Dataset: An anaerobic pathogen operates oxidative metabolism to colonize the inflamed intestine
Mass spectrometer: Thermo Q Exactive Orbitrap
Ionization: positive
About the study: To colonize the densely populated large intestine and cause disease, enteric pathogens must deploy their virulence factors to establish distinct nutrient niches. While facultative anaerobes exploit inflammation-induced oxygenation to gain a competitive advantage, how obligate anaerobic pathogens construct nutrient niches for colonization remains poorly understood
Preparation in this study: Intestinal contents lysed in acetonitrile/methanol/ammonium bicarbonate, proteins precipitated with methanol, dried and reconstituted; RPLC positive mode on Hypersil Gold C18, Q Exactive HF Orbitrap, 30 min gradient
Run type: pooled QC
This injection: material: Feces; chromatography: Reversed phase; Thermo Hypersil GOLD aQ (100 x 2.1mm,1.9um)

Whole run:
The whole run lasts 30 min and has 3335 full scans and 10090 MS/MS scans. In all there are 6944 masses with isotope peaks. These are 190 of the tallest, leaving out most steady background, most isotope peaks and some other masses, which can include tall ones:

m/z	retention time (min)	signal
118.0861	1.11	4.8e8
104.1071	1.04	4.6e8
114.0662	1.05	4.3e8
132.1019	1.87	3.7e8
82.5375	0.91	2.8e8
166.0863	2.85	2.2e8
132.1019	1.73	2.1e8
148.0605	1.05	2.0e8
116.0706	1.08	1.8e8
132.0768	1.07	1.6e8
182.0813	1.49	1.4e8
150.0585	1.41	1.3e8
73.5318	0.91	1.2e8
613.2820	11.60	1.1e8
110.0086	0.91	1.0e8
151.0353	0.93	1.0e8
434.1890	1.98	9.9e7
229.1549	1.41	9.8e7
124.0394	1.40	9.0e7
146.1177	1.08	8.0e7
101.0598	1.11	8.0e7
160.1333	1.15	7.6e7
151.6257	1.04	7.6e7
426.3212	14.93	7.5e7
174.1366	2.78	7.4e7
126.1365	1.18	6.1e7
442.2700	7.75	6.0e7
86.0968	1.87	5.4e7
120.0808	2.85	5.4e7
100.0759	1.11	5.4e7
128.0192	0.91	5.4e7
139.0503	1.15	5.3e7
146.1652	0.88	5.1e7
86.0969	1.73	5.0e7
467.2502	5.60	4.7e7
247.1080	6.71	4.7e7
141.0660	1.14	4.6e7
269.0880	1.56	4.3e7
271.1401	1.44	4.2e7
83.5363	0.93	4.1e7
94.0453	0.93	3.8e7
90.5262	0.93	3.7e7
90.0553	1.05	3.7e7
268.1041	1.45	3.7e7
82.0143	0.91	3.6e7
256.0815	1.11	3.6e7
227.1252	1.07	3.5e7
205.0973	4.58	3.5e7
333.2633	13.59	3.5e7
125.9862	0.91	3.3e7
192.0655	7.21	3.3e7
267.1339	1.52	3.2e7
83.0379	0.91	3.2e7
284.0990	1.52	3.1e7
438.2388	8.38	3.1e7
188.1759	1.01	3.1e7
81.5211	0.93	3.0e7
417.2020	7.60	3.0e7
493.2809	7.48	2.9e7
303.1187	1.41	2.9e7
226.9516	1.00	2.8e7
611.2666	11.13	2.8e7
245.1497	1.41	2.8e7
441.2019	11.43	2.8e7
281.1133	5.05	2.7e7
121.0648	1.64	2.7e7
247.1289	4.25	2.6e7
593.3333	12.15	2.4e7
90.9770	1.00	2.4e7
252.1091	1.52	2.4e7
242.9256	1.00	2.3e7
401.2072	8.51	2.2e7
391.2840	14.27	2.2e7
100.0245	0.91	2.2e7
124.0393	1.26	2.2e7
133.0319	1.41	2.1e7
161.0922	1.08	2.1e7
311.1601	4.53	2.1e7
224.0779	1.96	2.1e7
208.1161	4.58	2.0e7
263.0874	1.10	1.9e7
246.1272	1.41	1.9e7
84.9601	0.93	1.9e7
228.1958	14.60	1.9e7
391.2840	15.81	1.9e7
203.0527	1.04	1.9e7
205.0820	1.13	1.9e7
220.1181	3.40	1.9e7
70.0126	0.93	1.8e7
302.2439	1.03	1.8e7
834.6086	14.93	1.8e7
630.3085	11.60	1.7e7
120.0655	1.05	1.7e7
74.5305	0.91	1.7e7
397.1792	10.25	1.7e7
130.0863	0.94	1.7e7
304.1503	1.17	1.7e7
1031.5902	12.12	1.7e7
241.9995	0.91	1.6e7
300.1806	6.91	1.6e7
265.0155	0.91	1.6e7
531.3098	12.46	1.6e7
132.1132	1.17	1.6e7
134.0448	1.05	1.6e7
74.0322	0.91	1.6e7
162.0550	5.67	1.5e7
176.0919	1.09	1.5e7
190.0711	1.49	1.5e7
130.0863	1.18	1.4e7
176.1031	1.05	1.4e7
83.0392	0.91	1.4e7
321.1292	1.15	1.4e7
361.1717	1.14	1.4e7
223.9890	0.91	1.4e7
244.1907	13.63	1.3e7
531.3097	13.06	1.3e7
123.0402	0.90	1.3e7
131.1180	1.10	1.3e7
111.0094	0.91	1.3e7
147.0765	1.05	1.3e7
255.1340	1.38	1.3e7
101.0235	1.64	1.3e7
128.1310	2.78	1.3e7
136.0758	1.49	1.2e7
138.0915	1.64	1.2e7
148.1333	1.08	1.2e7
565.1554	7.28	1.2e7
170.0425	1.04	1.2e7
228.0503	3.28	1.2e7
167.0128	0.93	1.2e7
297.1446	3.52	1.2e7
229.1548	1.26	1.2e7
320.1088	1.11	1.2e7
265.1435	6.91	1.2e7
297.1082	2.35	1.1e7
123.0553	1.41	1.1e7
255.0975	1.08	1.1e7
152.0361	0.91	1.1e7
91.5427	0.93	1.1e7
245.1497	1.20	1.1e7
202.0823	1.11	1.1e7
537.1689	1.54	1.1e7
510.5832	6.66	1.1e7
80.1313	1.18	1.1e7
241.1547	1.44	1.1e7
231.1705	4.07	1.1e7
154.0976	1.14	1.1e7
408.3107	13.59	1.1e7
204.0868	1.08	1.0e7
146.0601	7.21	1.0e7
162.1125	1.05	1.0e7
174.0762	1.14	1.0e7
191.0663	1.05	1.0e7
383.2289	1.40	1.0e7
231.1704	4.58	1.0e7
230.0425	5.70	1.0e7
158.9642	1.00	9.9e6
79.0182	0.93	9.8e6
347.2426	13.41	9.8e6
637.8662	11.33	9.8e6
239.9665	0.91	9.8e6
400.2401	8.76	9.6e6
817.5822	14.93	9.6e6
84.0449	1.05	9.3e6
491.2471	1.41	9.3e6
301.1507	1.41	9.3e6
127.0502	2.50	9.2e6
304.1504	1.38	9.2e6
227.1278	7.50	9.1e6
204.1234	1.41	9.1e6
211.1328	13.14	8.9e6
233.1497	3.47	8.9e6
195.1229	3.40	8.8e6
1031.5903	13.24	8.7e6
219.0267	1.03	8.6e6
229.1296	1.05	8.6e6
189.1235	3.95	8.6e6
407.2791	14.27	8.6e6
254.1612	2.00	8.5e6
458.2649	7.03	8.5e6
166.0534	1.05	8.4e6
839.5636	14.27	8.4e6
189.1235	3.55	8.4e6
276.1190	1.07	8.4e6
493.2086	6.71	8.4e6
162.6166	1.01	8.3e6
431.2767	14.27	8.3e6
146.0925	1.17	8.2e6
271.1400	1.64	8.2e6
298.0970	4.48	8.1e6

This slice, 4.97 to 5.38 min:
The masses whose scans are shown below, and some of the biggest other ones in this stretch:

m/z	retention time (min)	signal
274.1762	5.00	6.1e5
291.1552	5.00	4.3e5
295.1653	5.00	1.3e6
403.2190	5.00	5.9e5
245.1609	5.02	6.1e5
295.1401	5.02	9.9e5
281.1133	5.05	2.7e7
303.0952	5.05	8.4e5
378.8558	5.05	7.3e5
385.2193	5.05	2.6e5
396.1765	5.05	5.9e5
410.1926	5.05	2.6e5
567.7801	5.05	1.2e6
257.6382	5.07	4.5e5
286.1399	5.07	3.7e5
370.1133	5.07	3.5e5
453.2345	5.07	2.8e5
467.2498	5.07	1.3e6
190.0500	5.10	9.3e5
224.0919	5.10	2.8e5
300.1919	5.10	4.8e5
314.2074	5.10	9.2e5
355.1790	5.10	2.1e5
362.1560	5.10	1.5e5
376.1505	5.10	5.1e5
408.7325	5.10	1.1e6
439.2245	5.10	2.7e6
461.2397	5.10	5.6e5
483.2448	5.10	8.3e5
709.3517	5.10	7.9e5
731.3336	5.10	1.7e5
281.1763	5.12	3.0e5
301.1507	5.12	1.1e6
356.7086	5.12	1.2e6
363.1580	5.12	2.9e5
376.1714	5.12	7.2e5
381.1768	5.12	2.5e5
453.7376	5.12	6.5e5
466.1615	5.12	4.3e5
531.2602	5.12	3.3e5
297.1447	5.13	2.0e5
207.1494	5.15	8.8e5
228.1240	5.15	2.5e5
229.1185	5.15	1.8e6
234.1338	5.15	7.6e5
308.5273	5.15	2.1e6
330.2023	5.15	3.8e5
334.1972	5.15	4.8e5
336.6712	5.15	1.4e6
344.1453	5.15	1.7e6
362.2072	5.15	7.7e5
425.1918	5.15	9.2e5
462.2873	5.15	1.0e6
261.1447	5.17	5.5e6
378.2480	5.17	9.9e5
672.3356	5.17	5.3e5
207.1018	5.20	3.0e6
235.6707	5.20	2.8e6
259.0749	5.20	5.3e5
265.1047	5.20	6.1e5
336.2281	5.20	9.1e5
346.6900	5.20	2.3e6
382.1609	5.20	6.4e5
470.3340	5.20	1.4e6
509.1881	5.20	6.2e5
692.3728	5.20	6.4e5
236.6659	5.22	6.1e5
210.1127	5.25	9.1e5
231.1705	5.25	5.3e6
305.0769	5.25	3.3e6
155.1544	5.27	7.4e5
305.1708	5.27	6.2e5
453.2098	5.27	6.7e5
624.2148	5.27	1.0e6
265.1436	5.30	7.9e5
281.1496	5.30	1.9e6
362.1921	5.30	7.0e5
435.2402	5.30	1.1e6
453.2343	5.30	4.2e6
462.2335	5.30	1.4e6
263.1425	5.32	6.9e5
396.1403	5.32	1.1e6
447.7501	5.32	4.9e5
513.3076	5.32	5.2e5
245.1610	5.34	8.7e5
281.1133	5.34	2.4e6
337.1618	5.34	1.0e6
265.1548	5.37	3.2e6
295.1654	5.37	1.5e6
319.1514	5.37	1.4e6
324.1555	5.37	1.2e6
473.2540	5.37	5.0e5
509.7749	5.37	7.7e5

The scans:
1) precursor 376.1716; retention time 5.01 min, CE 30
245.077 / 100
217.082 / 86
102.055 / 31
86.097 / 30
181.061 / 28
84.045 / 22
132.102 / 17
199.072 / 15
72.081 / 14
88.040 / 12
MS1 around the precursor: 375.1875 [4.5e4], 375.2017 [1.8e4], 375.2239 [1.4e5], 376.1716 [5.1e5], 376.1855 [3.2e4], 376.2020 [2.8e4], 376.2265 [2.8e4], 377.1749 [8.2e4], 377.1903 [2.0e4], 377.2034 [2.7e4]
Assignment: C15H26N3O8+; most likely C15H25N3O8 as [M+H]+. No structure assigned. Estimated probability 0.98. Likely class: Polypeptides.
Peak formulas, by exact mass:
245.077 C9H13N2O6+
217.082 C8H13N2O5+
199.072 C8H11N2O4+
181.061 C8H9N2O3+
132.102 C6H14NO2+
102.055 C4H8NO2+
88.040 C3H6NO2+
86.097 C5H12N+
84.045 C4H6NO+
72.081 C4H10N+
Structure candidates for C15H25N3O8 [M+H]+, most likely first:
0.10 Asp-Glu-Leu, CC(C)CC(NC(=O)C(CCC(=O)O)NC(=O)C(N)CC(=O)O)C(=O)O
0.07 Asp-Glu-Ile, CCC(C)C(NC(=O)C(CCC(=O)O)NC(=O)C(N)CC(=O)O)C(=O)O
0.04 Glu-Asp-Ile, CCC(C)C(NC(=O)C(CC(=O)O)NC(=O)C(N)CCC(=O)O)C(=O)O
0.79 not listed

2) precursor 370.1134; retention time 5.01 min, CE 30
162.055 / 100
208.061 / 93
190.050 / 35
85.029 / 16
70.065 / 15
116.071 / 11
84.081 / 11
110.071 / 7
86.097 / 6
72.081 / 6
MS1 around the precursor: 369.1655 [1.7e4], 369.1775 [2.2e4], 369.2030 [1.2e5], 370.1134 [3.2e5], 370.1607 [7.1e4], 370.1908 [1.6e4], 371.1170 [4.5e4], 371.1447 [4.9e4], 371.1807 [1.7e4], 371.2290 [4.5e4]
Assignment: C16H20NO9+; most likely C16H19NO9 as [M+H]+. No structure assigned. Estimated probability 0.98.
Peak formulas, by exact mass:
208.061 C10H10NO4+
190.050 C10H8NO3+
162.055 C9H8NO2+
116.071 C5H10NO2+
86.097 C5H12N+
85.029 C4H5O2+
84.081 C5H10N+
72.081 C4H10N+
70.065 C4H8N+
Structure candidates for C16H19NO9 [M+H]+, most likely first:
0.22 7-hydroxy-2-oxindole-3-acetic acid beta-glucoside, O=C(O)CC1C(=O)Nc2c(OC3OC(CO)C(O)C(O)C3O)cccc21
0.78 not listed

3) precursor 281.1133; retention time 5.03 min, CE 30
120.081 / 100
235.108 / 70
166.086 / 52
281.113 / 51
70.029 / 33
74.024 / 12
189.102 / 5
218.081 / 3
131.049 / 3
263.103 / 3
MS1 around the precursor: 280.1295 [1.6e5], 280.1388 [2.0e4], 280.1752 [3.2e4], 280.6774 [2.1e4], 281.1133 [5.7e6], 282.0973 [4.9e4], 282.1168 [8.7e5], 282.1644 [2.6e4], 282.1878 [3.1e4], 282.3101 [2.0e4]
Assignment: Tentatively beta-aspartyl-phenylalanine, NC(CC(=O)NC(Cc1ccccc1)C(=O)O)C(=O)O (C13H16N2O5, [M+H]+). Estimated probability 0.62.
Peak formulas, by exact mass:
281.113 precursor
235.108 C12H15N2O3+
189.102 C11H13N2O+
166.086 C9H12NO2+
120.081 C8H10N+
74.024 C2H4NO2+
70.029 C3H4NO+
Structure candidates for C13H16N2O5 [M+H]+, most likely first:
0.62 beta-aspartyl-phenylalanine, NC(CC(=O)NC(Cc1ccccc1)C(=O)O)C(=O)O
0.05 Asp-Phe, NC(CC(=O)O)C(=O)NC(Cc1ccccc1)C(=O)O
0.33 not listed

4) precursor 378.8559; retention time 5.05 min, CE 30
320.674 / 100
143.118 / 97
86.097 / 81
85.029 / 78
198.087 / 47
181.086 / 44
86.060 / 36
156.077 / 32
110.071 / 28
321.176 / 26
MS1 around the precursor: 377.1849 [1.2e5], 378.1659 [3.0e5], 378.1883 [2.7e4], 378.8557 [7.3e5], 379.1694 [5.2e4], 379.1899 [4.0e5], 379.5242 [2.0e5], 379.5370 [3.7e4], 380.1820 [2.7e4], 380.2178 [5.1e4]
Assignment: By mass alone: 156.077 C6H10N3O2+, 143.118 C7H15N2O+, 110.071 C5H8N3+, 86.097 C5H12N+, 86.060 C4H8NO+, 85.029 C4H5O2+. Possible markers: 110.071 (histidine immonium), 86.097 (leucine or isoleucine immonium). Formula: undetermined. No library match.

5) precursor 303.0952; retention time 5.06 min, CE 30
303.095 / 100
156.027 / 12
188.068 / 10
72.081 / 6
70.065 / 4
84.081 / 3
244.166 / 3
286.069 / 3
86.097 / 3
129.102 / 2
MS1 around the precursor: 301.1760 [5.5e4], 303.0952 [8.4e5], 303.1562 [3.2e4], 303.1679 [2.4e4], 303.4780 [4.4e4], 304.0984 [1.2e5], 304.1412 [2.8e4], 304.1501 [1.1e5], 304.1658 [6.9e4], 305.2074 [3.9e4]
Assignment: Elutes with scan 3, and the two masses fit one molecule, C13H16N2O5, as [M+H]+ there and [M+Na]+ here. Tentatively beta-aspartyl-phenylalanine, NC(CC(=O)NC(Cc1ccccc1)C(=O)O)C(=O)O or a related isomer (C13H16N2O5, [M+Na]+). Estimated probability 0.50.
Peak formulas, by exact mass:
303.095 precursor
286.069 C13H13NNaO5+
188.068 C9H11NNaO2+
156.027 C4H7NNaO4+
129.102 C6H13N2O+
86.097 C5H12N+
84.081 C5H10N+
72.081 C4H10N+
70.065 C4H8N+
Structure candidates for C13H16N2O5 [M+Na]+, most likely first:
0.27 beta-aspartyl-phenylalanine, NC(CC(=O)NC(Cc1ccccc1)C(=O)O)C(=O)O
0.03 Asp-Phe, NC(CC(=O)O)C(=O)NC(Cc1ccccc1)C(=O)O
0.70 not listed

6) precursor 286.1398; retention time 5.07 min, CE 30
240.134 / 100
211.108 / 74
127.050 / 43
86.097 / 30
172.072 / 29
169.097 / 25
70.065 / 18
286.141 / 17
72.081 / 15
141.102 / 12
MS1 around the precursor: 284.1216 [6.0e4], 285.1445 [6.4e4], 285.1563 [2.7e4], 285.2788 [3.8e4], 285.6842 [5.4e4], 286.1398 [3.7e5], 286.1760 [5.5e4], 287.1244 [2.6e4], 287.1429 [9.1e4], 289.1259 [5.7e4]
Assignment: Tentative composition C12H20N3O5+. Estimated probability 0.78.
Peak formulas, by exact mass:
286.141 precursor
240.134 C11H18N3O3+
211.108 C10H15N2O3+
172.072 C6H10N3O3+
169.097 C8H13N2O2+
141.102 C7H13N2O+
127.050 C5H7N2O2+
86.097 C5H12N+
72.081 C4H10N+
70.065 C4H8N+

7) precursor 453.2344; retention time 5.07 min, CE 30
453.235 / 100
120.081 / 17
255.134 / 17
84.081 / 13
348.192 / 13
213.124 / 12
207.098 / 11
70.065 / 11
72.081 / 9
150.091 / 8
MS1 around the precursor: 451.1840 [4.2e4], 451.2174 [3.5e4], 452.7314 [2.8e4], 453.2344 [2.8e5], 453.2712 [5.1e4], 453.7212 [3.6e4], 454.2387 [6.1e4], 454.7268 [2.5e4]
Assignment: C21H33N4O7+; most likely C21H32N4O7 as [M+H]+. No structure assigned. Estimated probability 0.96. Likely class: Polypeptides.
Peak formulas, by exact mass:
453.235 precursor
348.192 C18H26N3O4+
255.134 C12H19N2O4+
213.124 C10H17N2O3+
207.098 C7H15N2O5+
150.091 C9H12NO+
120.081 C8H10N+
84.081 C5H10N+
72.081 C4H10N+
70.065 C4H8N+

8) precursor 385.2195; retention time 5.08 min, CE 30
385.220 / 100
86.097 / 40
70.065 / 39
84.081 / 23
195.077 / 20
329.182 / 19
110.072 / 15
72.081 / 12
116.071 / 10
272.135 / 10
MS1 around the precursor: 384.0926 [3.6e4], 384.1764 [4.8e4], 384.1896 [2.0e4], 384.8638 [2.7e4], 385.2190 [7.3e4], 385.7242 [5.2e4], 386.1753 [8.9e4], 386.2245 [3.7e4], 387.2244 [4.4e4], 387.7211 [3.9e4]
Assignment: By mass alone: 116.071 C5H10NO2+, 110.072 C5H8N3+, 86.097 C5H12N+, 84.081 C5H10N+, 72.081 C4H10N+, 70.065 C4H8N+. Possible markers: 110.072 (histidine immonium), 86.097 (leucine or isoleucine immonium), 84.081 (lysine or pipecolate immonium). Formula: undetermined. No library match. The spectrum may be mixed.

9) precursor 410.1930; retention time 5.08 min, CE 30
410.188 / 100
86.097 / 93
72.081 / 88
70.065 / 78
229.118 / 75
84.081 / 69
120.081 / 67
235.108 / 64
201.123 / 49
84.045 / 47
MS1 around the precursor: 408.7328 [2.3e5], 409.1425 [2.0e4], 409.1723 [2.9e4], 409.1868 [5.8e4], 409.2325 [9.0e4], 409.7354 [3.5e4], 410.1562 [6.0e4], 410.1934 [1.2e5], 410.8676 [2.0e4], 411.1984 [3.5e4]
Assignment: By mass alone: 120.081 C8H10N+, 86.097 C5H12N+, 84.081 C5H10N+, 84.045 C4H6NO+, 72.081 C4H10N+, 70.065 C4H8N+. Possible markers: 120.081 (phenylalanine immonium), 86.097 (leucine or isoleucine immonium), 84.081 (lysine or pipecolate immonium). Tentative formulas, best first: C19H28N3O7+, score 0.45. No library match.

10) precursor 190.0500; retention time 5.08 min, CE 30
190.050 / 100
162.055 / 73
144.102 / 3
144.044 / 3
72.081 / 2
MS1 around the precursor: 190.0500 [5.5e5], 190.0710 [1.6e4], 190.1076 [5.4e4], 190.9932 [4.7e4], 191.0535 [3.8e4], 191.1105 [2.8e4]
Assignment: C10H8NO3+; most likely C10H7NO3 as [M+H]+. No structure assigned. Estimated probability 0.97.
Peak formulas, by exact mass:
190.050 precursor
162.055 C9H8NO2+

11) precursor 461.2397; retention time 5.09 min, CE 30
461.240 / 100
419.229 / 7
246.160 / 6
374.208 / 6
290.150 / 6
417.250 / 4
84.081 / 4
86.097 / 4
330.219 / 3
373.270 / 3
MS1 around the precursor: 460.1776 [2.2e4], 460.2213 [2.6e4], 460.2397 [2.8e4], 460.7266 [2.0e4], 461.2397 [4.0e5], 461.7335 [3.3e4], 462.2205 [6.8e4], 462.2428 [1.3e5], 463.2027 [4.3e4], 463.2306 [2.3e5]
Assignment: C23H33N4O6+; most likely C23H32N4O6 as [M+H]+. No structure assigned. Estimated probability 0.83.
Peak formulas, by exact mass:
461.240 precursor
419.229 C21H31N4O5+
417.250 C22H33N4O4+
374.208 C20H28N3O4+
330.219 C21H30O3+•
290.150 C15H20N3O3+
246.160 C14H20N3O+
86.097 C5H12N+
84.081 C5H10N+

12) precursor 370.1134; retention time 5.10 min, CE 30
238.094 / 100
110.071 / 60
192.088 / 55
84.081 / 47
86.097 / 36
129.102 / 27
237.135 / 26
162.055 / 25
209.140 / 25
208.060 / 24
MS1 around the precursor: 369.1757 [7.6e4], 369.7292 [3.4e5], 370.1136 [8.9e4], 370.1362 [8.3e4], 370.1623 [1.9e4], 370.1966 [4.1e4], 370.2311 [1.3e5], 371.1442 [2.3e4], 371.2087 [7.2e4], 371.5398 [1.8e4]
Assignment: Ion formula C16H20NO9+; adduct and structure open. This scan alone may not settle the call. The spectrum may be mixed.

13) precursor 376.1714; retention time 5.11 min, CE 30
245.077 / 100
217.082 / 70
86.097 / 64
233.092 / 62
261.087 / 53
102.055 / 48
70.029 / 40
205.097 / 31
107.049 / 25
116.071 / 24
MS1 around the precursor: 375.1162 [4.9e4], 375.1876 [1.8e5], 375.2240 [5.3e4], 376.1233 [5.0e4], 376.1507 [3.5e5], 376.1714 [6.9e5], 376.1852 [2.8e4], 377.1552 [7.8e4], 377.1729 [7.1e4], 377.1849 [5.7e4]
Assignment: C15H26N3O8+; most likely C15H25N3O8 as [M+H]+. No structure assigned. Estimated probability 0.95.
Peak formulas, by exact mass:
261.087 C13H13N2O4+
245.077 C9H13N2O6+
233.092 C12H13N2O3+
217.082 C8H13N2O5+
205.097 C11H13N2O2+
116.071 C5H10NO2+
107.049 C7H7O+
102.055 C4H8NO2+
86.097 C5H12N+
70.029 C3H4NO+
Structure candidates for C15H25N3O8 [M+H]+, most likely first:
0.09 Asp-Glu-Ile, CCC(C)C(NC(=O)C(CCC(=O)O)NC(=O)C(N)CC(=O)O)C(=O)O
0.08 Asp-Glu-Leu, CC(C)CC(NC(=O)C(CCC(=O)O)NC(=O)C(N)CC(=O)O)C(=O)O
0.83 not listed

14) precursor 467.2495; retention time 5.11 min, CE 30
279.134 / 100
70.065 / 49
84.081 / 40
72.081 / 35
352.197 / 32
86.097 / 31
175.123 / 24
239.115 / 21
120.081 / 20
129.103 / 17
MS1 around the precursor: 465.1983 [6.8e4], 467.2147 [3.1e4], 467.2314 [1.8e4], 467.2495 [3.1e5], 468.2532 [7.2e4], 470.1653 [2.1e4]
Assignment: Tentative composition C22H35N4O7+. This scan alone may not settle the call. Estimated probability 0.75.
Peak formulas, by exact mass:
279.134 C14H19N2O4+
239.115 C12H17NO4+•
175.123 C11H15N2+
129.103 C6H13N2O+
120.081 C8H10N+
86.097 C5H12N+
84.081 C5H10N+
72.081 C4H10N+
70.065 C4H8N+

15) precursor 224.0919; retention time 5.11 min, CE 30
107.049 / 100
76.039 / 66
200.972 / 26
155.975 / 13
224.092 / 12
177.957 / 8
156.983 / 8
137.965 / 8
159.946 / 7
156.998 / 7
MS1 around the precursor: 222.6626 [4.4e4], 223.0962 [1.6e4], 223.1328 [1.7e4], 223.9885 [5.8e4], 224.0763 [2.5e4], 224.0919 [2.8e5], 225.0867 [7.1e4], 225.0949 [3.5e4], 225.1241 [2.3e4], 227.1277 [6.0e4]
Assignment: Likely 2-[3-(4-hydroxyphenyl)propanoylamino]acetic acid, O=C(O)CNC(=O)CCc1ccc(O)cc1 (C11H13NO4, [M+H]+). Estimated probability 0.73. Likely class: Carboxylic acids and derivatives.
Peak formulas, by exact mass:
224.092 precursor
107.049 C7H7O+ hydroxybenzyl
76.039 C2H6NO2+
Structure candidates for C11H13NO4 [M+H]+, most likely first:
0.73 2-[3-(4-hydroxyphenyl)propanoylamino]acetic acid, O=C(O)CNC(=O)CCc1ccc(O)cc1
0.27 not listed

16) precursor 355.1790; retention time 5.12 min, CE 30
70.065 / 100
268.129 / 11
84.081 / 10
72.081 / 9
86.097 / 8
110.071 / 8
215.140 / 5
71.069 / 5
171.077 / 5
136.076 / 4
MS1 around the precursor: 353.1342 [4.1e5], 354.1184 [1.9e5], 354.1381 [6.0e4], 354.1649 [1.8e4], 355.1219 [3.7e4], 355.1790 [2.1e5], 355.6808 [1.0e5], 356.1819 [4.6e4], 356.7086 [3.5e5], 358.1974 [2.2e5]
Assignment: By mass alone: 110.071 C5H8N3+, 86.097 C5H12N+, 84.081 C5H10N+, 72.081 C4H10N+, 70.065 C4H8N+. Possible markers: 70.065 (proline immonium). Formula: undetermined. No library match.

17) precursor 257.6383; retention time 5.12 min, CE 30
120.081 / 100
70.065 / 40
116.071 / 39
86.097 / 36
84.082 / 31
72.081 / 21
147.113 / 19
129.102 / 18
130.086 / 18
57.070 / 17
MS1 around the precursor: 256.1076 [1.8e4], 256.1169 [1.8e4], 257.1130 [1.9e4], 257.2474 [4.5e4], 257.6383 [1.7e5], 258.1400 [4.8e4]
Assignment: By mass alone: 57.070 C4H9+. Formula: undetermined. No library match.

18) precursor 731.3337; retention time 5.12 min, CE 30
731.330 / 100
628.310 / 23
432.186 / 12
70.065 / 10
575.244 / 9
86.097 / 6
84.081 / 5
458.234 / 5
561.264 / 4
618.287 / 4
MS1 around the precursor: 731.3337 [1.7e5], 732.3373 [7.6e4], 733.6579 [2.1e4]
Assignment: By mass alone: 86.097 C5H12N+, 84.081 C5H10N+, 70.065 C4H8N+. Possible markers: 86.097 (leucine or isoleucine immonium), 84.081 (lysine or pipecolate immonium), 70.065 (proline immonium). Formula: undetermined. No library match.

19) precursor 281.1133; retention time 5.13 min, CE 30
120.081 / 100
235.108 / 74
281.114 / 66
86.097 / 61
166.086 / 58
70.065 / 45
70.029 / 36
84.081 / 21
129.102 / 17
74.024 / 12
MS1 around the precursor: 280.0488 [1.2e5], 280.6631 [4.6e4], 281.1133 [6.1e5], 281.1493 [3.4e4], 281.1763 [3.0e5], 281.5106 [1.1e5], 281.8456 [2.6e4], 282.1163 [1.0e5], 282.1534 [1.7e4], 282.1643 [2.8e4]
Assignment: [M+H]+ of C13H16N2O5; probably Asp-Phe, NC(CC(=O)O)C(=O)NC(Cc1ccccc1)C(=O)O or a near isomer. Estimated probability 0.74. Likely class: Carboxylic acids and derivatives.
Peak formulas, by exact mass:
281.114 precursor
235.108 C12H15N2O3+
166.086 C9H12NO2+
129.102 C6H13N2O+
120.081 C8H10N+
86.097 C5H12N+
84.081 C5H10N+
74.024 C2H4NO2+
70.065 C4H8N+
70.029 C3H4NO+
Structure candidates for C13H16N2O5 [M+H]+, most likely first:
0.47 Asp-Phe, NC(CC(=O)O)C(=O)NC(Cc1ccccc1)C(=O)O
0.08 beta-aspartyl-phenylalanine, NC(CC(=O)NC(Cc1ccccc1)C(=O)O)C(=O)O
0.45 not listed

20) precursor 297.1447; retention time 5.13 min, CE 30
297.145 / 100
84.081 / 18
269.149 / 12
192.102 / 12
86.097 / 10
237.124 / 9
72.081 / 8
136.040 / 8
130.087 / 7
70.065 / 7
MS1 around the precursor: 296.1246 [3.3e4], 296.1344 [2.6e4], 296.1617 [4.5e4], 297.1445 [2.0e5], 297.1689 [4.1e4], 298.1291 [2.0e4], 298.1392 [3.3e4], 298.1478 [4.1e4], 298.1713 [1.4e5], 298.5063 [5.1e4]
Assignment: Tentative composition C14H21N2O5+. Estimated probability 0.87.
Peak formulas, by exact mass:
297.145 precursor
269.149 C13H21N2O4+
237.124 C12H17N2O3+
192.102 C11H14NO2+
136.040 C7H6NO2+
130.087 C6H12NO2+
86.097 C5H12N+
84.081 C5H10N+
72.081 C4H10N+
70.065 C4H8N+

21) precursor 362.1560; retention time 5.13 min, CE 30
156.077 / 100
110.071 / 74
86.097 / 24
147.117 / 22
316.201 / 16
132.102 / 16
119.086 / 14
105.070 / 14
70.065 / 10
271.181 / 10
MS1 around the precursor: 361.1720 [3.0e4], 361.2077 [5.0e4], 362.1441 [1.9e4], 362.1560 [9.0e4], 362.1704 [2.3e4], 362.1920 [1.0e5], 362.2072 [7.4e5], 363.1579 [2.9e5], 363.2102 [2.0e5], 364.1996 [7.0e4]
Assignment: By mass alone: 156.077 C6H10N3O2+, 147.117 C11H15+, 132.102 C6H14NO2+, 119.086 C9H11+, 110.071 C5H8N3+, 105.070 C8H9+, 86.097 C5H12N+, 70.065 C4H8N+. Possible markers: 110.071 (histidine immonium), 86.097 (leucine or isoleucine immonium). Formula: undetermined. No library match. The spectrum may be mixed.

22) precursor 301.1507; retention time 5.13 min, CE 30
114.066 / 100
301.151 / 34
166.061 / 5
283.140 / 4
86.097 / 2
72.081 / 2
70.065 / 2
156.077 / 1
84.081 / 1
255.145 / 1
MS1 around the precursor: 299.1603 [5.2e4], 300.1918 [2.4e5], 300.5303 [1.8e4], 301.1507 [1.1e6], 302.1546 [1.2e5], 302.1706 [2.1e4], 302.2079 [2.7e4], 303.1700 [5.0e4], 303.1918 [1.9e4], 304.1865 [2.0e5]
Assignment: C12H21N4O5+; most likely C12H20N4O5 as [M+H]+. No structure assigned. Estimated probability 0.84.
Peak formulas, by exact mass:
301.151 precursor
283.140 C12H19N4O4+
166.061 C7H8N3O2+
114.066 C4H8N3O+

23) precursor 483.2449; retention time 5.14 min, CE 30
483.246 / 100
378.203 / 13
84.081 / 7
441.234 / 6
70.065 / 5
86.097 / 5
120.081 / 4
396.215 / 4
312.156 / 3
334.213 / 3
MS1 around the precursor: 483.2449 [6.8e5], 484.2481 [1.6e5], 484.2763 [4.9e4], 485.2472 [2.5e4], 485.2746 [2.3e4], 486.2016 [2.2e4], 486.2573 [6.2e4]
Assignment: C22H35N4O8+; most likely C22H34N4O8 as [M+H]+. No structure assigned. Estimated probability 0.81. Likely class: Carboxylic acids and derivatives.
Peak formulas, by exact mass:
483.246 precursor
441.234 C20H33N4O7+
378.203 C19H28N3O5+
334.213 C18H28N3O3+
312.156 C14H22N3O5+
120.081 C8H10N+
86.097 C5H12N+
84.081 C5H10N+
70.065 C4H8N+

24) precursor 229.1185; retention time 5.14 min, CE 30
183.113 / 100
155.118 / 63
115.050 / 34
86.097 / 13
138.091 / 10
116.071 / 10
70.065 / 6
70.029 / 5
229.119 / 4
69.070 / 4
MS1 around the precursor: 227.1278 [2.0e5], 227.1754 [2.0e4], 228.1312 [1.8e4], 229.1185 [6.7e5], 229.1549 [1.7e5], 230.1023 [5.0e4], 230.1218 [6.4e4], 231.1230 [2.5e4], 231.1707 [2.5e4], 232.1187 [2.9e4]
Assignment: Ion formula C10H17N2O4+; adduct and structure open. Estimated probability 1.00. Likely class: Carboxylic acids and derivatives.
Peak formulas, by exact mass:
229.119 precursor
183.113 C9H15N2O2+
155.118 C8H15N2O+
138.091 C8H12NO+
116.071 C5H10NO2+
115.050 C4H7N2O2+
86.097 C5H12N+
70.065 C4H8N+
70.029 C3H4NO+
69.070 C5H9+

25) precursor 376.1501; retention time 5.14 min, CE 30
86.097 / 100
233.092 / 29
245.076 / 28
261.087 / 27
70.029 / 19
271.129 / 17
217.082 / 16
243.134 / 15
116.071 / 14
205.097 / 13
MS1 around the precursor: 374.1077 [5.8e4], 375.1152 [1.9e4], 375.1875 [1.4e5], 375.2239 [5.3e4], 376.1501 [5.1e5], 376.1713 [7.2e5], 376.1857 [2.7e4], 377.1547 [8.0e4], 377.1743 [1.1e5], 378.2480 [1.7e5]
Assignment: C18H22N3O6+; most likely C18H21N3O6 as [M+H]+. No structure assigned. Estimated probability 0.85. Likely class: Carboxylic acids and derivatives. The spectrum may be mixed.
Peak formulas, by exact mass:
271.129 C12H19N2O5+
261.087 C13H13N2O4+
245.076 C9H13N2O6+
233.092 C12H13N2O3+
217.082 C8H13N2O5+
205.097 C11H13N2O2+
116.071 C5H10NO2+
86.097 C5H12N+
70.029 C3H4NO+

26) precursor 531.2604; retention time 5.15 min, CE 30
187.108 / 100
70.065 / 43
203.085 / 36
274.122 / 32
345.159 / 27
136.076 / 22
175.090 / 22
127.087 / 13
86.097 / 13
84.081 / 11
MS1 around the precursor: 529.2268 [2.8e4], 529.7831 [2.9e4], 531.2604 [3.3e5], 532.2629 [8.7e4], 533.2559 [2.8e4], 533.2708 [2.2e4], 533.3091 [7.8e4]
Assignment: By mass alone: 136.076 C8H10NO+, 127.087 C6H11N2O+, 86.097 C5H12N+, 84.081 C5H10N+, 70.065 C4H8N+. Possible markers: 136.076 (tyrosine immonium), 70.065 (proline immonium). Formula: undetermined. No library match.

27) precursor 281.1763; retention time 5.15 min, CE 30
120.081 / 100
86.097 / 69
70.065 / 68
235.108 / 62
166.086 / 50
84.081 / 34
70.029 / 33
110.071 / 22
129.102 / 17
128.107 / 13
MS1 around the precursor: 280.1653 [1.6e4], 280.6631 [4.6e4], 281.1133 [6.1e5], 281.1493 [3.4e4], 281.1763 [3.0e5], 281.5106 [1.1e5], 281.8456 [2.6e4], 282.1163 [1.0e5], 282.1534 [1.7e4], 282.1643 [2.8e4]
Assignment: By mass alone: 120.081 C8H10N+, 110.071 C5H8N3+, 86.097 C5H12N+, 84.081 C5H10N+, 70.065 C4H8N+, 70.029 C3H4NO+. Possible markers: 120.081 (phenylalanine immonium), 110.071 (histidine immonium), 86.097 (leucine or isoleucine immonium). Tentative formulas, best first: C17H21N4+, score 0.18. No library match. The spectrum may be mixed.

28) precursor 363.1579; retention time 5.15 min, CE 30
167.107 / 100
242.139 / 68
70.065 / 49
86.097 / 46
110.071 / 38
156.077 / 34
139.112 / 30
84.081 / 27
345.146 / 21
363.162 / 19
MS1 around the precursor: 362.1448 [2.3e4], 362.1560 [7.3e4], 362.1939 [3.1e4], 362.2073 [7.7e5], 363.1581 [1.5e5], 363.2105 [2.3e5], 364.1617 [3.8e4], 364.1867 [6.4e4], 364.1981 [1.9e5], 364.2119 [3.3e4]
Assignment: By mass alone: 167.107 C10H15O2+, 156.077 C6H10N3O2+, 139.112 C9H15O+, 110.071 C5H8N3+, 86.097 C5H12N+, 84.081 C5H10N+, 70.065 C4H8N+. Possible markers: 110.071 (histidine immonium), 86.097 (leucine or isoleucine immonium), 84.081 (lysine or pipecolate immonium). Formula: undetermined. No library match. The spectrum may be mixed.

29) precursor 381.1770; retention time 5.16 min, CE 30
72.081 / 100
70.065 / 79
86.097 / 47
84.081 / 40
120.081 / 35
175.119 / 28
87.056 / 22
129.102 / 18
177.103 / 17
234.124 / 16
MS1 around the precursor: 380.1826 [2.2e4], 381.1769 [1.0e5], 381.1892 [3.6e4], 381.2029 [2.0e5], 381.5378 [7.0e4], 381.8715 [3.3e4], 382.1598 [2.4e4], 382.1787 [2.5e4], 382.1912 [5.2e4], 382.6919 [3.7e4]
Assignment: By mass alone: 129.102 C6H13N2O+, 120.081 C8H10N+, 87.056 C3H7N2O+, 86.097 C5H12N+, 84.081 C5H10N+, 72.081 C4H10N+, 70.065 C4H8N+. Possible markers: 120.081 (phenylalanine immonium), 86.097 (leucine or isoleucine immonium), 84.081 (lysine or pipecolate immonium). Formula: undetermined. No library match. The spectrum may be mixed.

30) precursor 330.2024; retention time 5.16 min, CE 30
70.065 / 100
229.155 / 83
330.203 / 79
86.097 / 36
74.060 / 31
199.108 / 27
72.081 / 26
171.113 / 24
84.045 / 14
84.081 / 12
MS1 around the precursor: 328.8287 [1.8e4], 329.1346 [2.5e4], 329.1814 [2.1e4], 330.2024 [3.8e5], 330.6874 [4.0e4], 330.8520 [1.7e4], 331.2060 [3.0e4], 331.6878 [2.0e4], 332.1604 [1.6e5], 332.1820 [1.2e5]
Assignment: C15H28N3O5+; most likely C15H27N3O5 as [M+H]+. No structure assigned. Estimated probability 0.95. Likely class: Carboxylic acids and derivatives.
Peak formulas, by exact mass:
330.203 precursor
229.155 C11H21N2O3+
199.108 C9H15N2O3+
171.113 C8H15N2O2+
86.097 C5H12N+
84.081 C5H10N+
84.045 C4H6NO+
74.060 C3H8NO+
72.081 C4H10N+
70.065 C4H8N+
Structure candidates for C15H27N3O5 [M+H]+, most likely first:
0.18 Thr-Ile-Pro, CCC(C)C(NC(=O)C(N)C(C)O)C(=O)N1CCCC1C(=O)O
0.04 Thr-Pro-Ile, CCC(C)C(NC(=O)C1CCCN1C(=O)C(N)C(C)O)C(=O)O
0.78 not listed

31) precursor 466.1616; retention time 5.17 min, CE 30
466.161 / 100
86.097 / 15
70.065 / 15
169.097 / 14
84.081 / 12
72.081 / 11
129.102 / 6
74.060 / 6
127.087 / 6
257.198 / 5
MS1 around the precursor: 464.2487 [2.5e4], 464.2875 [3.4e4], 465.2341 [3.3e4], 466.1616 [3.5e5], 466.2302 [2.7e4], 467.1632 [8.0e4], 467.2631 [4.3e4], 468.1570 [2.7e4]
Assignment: By mass alone: 169.097 C8H13N2O2+, 129.102 C6H13N2O+, 127.087 C6H11N2O+, 86.097 C5H12N+, 84.081 C5H10N+, 74.060 C3H8NO+, 72.081 C4H10N+, 70.065 C4H8N+. Possible markers: 86.097 (leucine or isoleucine immonium), 84.081 (lysine or pipecolate immonium), 70.065 (proline immonium). Tentative formulas, best first: C19H29N3NaO7S+, score 0.42; C24H24N3O7+, score 0.18. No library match.

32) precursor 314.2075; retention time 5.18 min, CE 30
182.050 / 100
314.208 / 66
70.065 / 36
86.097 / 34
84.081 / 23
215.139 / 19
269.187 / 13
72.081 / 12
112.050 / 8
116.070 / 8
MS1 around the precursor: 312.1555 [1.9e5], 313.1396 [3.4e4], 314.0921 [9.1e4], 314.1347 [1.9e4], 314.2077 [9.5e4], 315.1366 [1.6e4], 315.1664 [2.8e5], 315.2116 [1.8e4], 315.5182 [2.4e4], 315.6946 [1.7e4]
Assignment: C15H28N3O4+; most likely C15H27N3O4 as [M+H]+. No structure assigned. Estimated probability 0.80. The spectrum may be mixed.
Peak formulas, by exact mass:
314.208 precursor
269.187 C14H25N2O3+
215.139 C10H19N2O3+
116.070 C5H10NO2+
112.050 C4H6N3O+
86.097 C5H12N+
84.081 C5H10N+
72.081 C4H10N+
70.065 C4H8N+

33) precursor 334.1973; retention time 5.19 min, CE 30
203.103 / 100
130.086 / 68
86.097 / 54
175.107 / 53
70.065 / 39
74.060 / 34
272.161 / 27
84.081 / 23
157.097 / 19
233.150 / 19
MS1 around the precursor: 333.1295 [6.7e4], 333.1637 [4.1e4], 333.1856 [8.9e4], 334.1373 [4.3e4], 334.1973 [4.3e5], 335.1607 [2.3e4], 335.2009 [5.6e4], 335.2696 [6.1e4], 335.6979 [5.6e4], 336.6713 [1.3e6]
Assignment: Tentatively Thr-Thr-Leu, CC(C)CC(NC(=O)C(NC(=O)C(N)C(C)O)C(C)O)C(=O)O or a related isomer (C14H27N3O6, [M+H]+). Estimated probability 0.51. Likely class: Polypeptides.
Peak formulas, by exact mass:
272.161 C12H22N3O4+
233.150 C10H21N2O4+
203.103 C8H15N2O4+
175.107 C7H15N2O3+
157.097 C7H13N2O2+
130.086 C6H12NO2+
86.097 C5H12N+
84.081 C5H10N+
74.060 C3H8NO+
70.065 C4H8N+
Structure candidates for C14H27N3O6 [M+H]+, most likely first:
0.15 Thr-Thr-Leu, CC(C)CC(NC(=O)C(NC(=O)C(N)C(C)O)C(C)O)C(=O)O
0.11 Thr-Thr-Ile, CCC(C)C(NC(=O)C(NC(=O)C(N)C(C)O)C(C)O)C(=O)O
0.74 not listed

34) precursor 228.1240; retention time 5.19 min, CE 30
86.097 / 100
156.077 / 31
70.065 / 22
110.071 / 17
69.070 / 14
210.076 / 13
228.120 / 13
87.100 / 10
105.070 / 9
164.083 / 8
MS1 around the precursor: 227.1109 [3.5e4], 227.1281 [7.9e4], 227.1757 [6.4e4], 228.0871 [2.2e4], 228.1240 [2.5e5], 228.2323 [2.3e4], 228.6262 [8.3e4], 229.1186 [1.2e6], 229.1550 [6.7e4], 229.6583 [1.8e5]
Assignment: By mass alone: 156.077 C6H10N3O2+, 110.071 C5H8N3+, 105.070 C8H9+, 86.097 C5H12N+, 70.065 C4H8N+, 69.070 C5H9+. Possible markers: 110.071 (histidine immonium), 86.097 (leucine or isoleucine immonium), 70.065 (proline immonium). Formula: undetermined. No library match.

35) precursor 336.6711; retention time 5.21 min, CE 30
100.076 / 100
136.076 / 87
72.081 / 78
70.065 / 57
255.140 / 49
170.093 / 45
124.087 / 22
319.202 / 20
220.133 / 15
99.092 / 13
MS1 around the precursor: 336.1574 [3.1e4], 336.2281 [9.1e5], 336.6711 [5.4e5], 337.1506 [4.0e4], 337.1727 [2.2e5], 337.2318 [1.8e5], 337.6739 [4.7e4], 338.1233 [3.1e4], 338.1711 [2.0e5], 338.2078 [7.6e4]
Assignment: By mass alone: 136.076 C8H10NO+, 124.087 C6H10N3+, 100.076 C5H10NO+, 99.092 C5H11N2+, 72.081 C4H10N+, 70.065 C4H8N+. Possible markers: 136.076 (tyrosine immonium), 70.065 (proline immonium). Formula: undetermined. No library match. The spectrum may be mixed.

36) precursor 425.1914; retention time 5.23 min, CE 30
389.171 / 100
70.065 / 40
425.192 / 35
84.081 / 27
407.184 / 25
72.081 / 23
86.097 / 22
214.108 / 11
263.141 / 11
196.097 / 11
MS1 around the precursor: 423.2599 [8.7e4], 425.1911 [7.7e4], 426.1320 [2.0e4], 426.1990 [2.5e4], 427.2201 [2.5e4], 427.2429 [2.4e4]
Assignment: C20H29N2O8+; most likely C20H28N2O8 as [M+H]+. No structure assigned. Estimated probability 0.96. Likely class: Carboxylic acids and derivatives.
Peak formulas, by exact mass:
425.192 precursor
389.171 C20H25N2O6+
214.108 C10H16NO4+
196.097 C10H14NO3+
86.097 C5H12N+
84.081 C5H10N+
72.081 C4H10N+
70.065 C4H8N+
Structure candidates for C20H28N2O8 [M+H]+, most likely first:
0.10 O=C(O)C(Cc1ccccc1)NC(=O)C1CCCN1CC(=O)C(O)C(O)C(O)CO (in silico)
0.09 O=C(O)C(Cc1ccccc1)NC(=O)C1CCCN1CC1(O)OC(CO)C(O)C1O (in silico)
0.81 not listed

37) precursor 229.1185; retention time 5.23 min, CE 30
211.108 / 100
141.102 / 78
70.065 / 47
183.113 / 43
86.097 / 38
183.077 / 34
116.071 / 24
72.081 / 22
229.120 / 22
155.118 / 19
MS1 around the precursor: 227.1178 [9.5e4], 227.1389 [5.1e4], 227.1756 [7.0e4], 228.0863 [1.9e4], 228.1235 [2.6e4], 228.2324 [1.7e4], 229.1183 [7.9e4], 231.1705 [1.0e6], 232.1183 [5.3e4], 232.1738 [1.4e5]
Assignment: C10H17N2O4+; most likely C10H16N2O4 as [M+H]+. No structure assigned. Estimated probability 0.97. Likely class: Carboxylic acids and derivatives.
Peak formulas, by exact mass:
229.120 precursor
211.108 C10H15N2O3+
183.113 C9H15N2O2+
183.077 C8H11N2O3+
155.118 C8H15N2O+
141.102 C7H13N2O+
116.071 C5H10NO2+
86.097 C5H12N+
72.081 C4H10N+
70.065 C4H8N+
Structure candidates for C10H16N2O4 [M+H]+, most likely first:
0.17 CC(C)CC1NC(=O)C(CC(=O)O)NC1=O
0.04 2-(5-butan-2-yl-3,6-dioxopiperazin-2-yl)acetic acid, CCC(C)C1NC(=O)C(CC(=O)O)NC1=O (in silico)
0.79 not listed

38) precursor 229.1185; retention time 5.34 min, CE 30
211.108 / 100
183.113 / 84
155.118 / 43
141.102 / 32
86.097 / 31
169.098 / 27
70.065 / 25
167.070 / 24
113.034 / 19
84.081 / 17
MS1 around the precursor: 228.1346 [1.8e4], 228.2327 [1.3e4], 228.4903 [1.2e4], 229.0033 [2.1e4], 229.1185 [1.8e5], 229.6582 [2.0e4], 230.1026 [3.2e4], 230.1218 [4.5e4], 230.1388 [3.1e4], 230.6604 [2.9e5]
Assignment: C10H17N2O4+; most likely C10H16N2O4 as [M+H]+. No structure assigned. Estimated probability 0.98.
Peak formulas, by exact mass:
211.108 C10H15N2O3+
183.113 C9H15N2O2+
169.098 C8H13N2O2+
167.070 C9H11O3+
155.118 C8H15N2O+
141.102 C7H13N2O+
113.034 C4H5N2O2+
86.097 C5H12N+
84.081 C5H10N+
70.065 C4H8N+
Structure candidates for C10H16N2O4 [M+H]+, most likely first:
0.23 CC(C)CC1NC(=O)C(CC(=O)O)NC1=O
0.13 2-(5-butan-2-yl-3,6-dioxopiperazin-2-yl)acetic acid, CCC(C)C1NC(=O)C(CC(=O)O)NC1=O (in silico)
0.64 not listed

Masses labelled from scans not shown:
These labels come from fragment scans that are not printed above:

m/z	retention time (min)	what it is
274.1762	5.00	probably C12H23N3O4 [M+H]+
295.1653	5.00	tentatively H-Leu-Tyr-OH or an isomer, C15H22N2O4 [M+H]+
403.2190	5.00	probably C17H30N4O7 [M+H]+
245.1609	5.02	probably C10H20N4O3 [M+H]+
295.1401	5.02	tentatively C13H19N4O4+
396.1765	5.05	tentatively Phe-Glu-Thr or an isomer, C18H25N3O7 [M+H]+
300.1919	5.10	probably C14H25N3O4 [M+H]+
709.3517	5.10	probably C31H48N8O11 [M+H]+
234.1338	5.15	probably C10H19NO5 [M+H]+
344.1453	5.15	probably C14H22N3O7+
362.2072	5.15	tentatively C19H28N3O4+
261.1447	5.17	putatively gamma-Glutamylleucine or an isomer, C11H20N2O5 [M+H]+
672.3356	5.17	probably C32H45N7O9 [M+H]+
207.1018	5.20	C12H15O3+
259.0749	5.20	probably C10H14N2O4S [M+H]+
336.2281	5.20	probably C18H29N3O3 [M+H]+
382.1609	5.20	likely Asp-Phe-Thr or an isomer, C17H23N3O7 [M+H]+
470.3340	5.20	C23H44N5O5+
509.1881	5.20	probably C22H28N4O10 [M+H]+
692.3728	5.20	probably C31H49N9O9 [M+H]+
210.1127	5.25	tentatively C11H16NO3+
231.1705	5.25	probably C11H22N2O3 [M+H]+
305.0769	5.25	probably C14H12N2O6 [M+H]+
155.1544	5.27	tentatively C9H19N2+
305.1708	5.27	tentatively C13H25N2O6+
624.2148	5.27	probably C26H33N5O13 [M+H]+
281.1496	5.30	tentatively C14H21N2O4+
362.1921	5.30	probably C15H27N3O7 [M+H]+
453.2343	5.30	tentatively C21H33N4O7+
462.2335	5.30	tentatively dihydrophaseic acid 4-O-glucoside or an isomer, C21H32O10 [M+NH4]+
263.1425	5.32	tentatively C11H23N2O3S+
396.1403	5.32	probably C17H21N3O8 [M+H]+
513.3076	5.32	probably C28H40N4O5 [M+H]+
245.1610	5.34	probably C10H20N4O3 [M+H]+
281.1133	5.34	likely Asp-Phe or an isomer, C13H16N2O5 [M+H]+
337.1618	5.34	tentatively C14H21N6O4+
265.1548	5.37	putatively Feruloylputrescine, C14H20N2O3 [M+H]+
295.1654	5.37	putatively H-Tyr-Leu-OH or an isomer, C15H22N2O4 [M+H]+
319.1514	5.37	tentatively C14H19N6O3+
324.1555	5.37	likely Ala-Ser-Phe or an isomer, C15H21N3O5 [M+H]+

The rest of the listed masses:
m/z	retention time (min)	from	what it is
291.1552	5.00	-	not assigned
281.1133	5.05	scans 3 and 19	likely Asp-Phe or an isomer, C13H16N2O5 [M+H]+
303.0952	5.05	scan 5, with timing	tentatively beta-aspartyl-phenylalanine or an isomer, C13H16N2O5 [M+Na]+, though it may just be [M+Na]+ of the molecule that gives 281.1133 (likely Asp-Phe or an isomer)
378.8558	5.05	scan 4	not assigned
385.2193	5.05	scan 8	not assigned
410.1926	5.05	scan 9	not assigned
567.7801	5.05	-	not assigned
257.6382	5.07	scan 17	not assigned
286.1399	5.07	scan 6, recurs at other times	tentatively C12H20N3O5+ (perhaps background, or a peak's tail)
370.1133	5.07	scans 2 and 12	probably C16H19NO9 [M+H]+
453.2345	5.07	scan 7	probably C21H32N4O7 [M+H]+
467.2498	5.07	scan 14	tentatively C22H35N4O7+
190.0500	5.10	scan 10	probably C10H7NO3 [M+H]+
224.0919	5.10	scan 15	likely 2-[3-(4-hydroxyphenyl)propanoylamino]acetic acid, C11H13NO4 [M+H]+
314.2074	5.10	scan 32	probably C15H27N3O4 [M+H]+ (the spectrum may be mixed)
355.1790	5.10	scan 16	not assigned
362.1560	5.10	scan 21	not assigned
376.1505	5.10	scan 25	probably C18H21N3O6 [M+H]+ (the spectrum may be mixed)
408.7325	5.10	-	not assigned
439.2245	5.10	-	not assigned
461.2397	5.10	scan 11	probably C23H32N4O6 [M+H]+
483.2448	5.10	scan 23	probably C22H34N4O8 [M+H]+
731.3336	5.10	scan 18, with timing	probably [M+Na]+ of the molecule that gives 709.3517 (C31H48N8O11)
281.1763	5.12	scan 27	not assigned
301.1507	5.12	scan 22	probably C12H20N4O5 [M+H]+
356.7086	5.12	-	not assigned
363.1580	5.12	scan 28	not assigned
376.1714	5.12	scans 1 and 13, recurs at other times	probably C15H25N3O8 [M+H]+ (perhaps background, or a peak's tail)
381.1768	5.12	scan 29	not assigned
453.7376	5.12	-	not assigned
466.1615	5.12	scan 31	not assigned
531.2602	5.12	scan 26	not assigned
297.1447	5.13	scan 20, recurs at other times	tentatively C14H21N2O5+ (perhaps background, or a peak's tail)
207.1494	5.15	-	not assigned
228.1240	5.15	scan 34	not assigned
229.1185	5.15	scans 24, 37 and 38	probably C10H16N2O4 [M+H]+
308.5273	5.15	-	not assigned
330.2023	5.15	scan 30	probably C15H27N3O5 [M+H]+
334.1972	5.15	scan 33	tentatively Thr-Thr-Leu or an isomer, C14H27N3O6 [M+H]+
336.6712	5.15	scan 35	not assigned
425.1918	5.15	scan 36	probably C20H28N2O8 [M+H]+
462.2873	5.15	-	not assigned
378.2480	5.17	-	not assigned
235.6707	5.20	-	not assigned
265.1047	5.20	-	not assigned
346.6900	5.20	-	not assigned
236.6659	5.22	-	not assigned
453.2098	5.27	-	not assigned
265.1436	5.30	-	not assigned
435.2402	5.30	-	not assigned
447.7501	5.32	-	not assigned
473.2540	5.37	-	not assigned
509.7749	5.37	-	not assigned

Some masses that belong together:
- At 5.10 min, 2 masses probably come from one molecule, C31H48N8O11: 709.3517 [M+H]+ and 731.3336 [M+Na]+.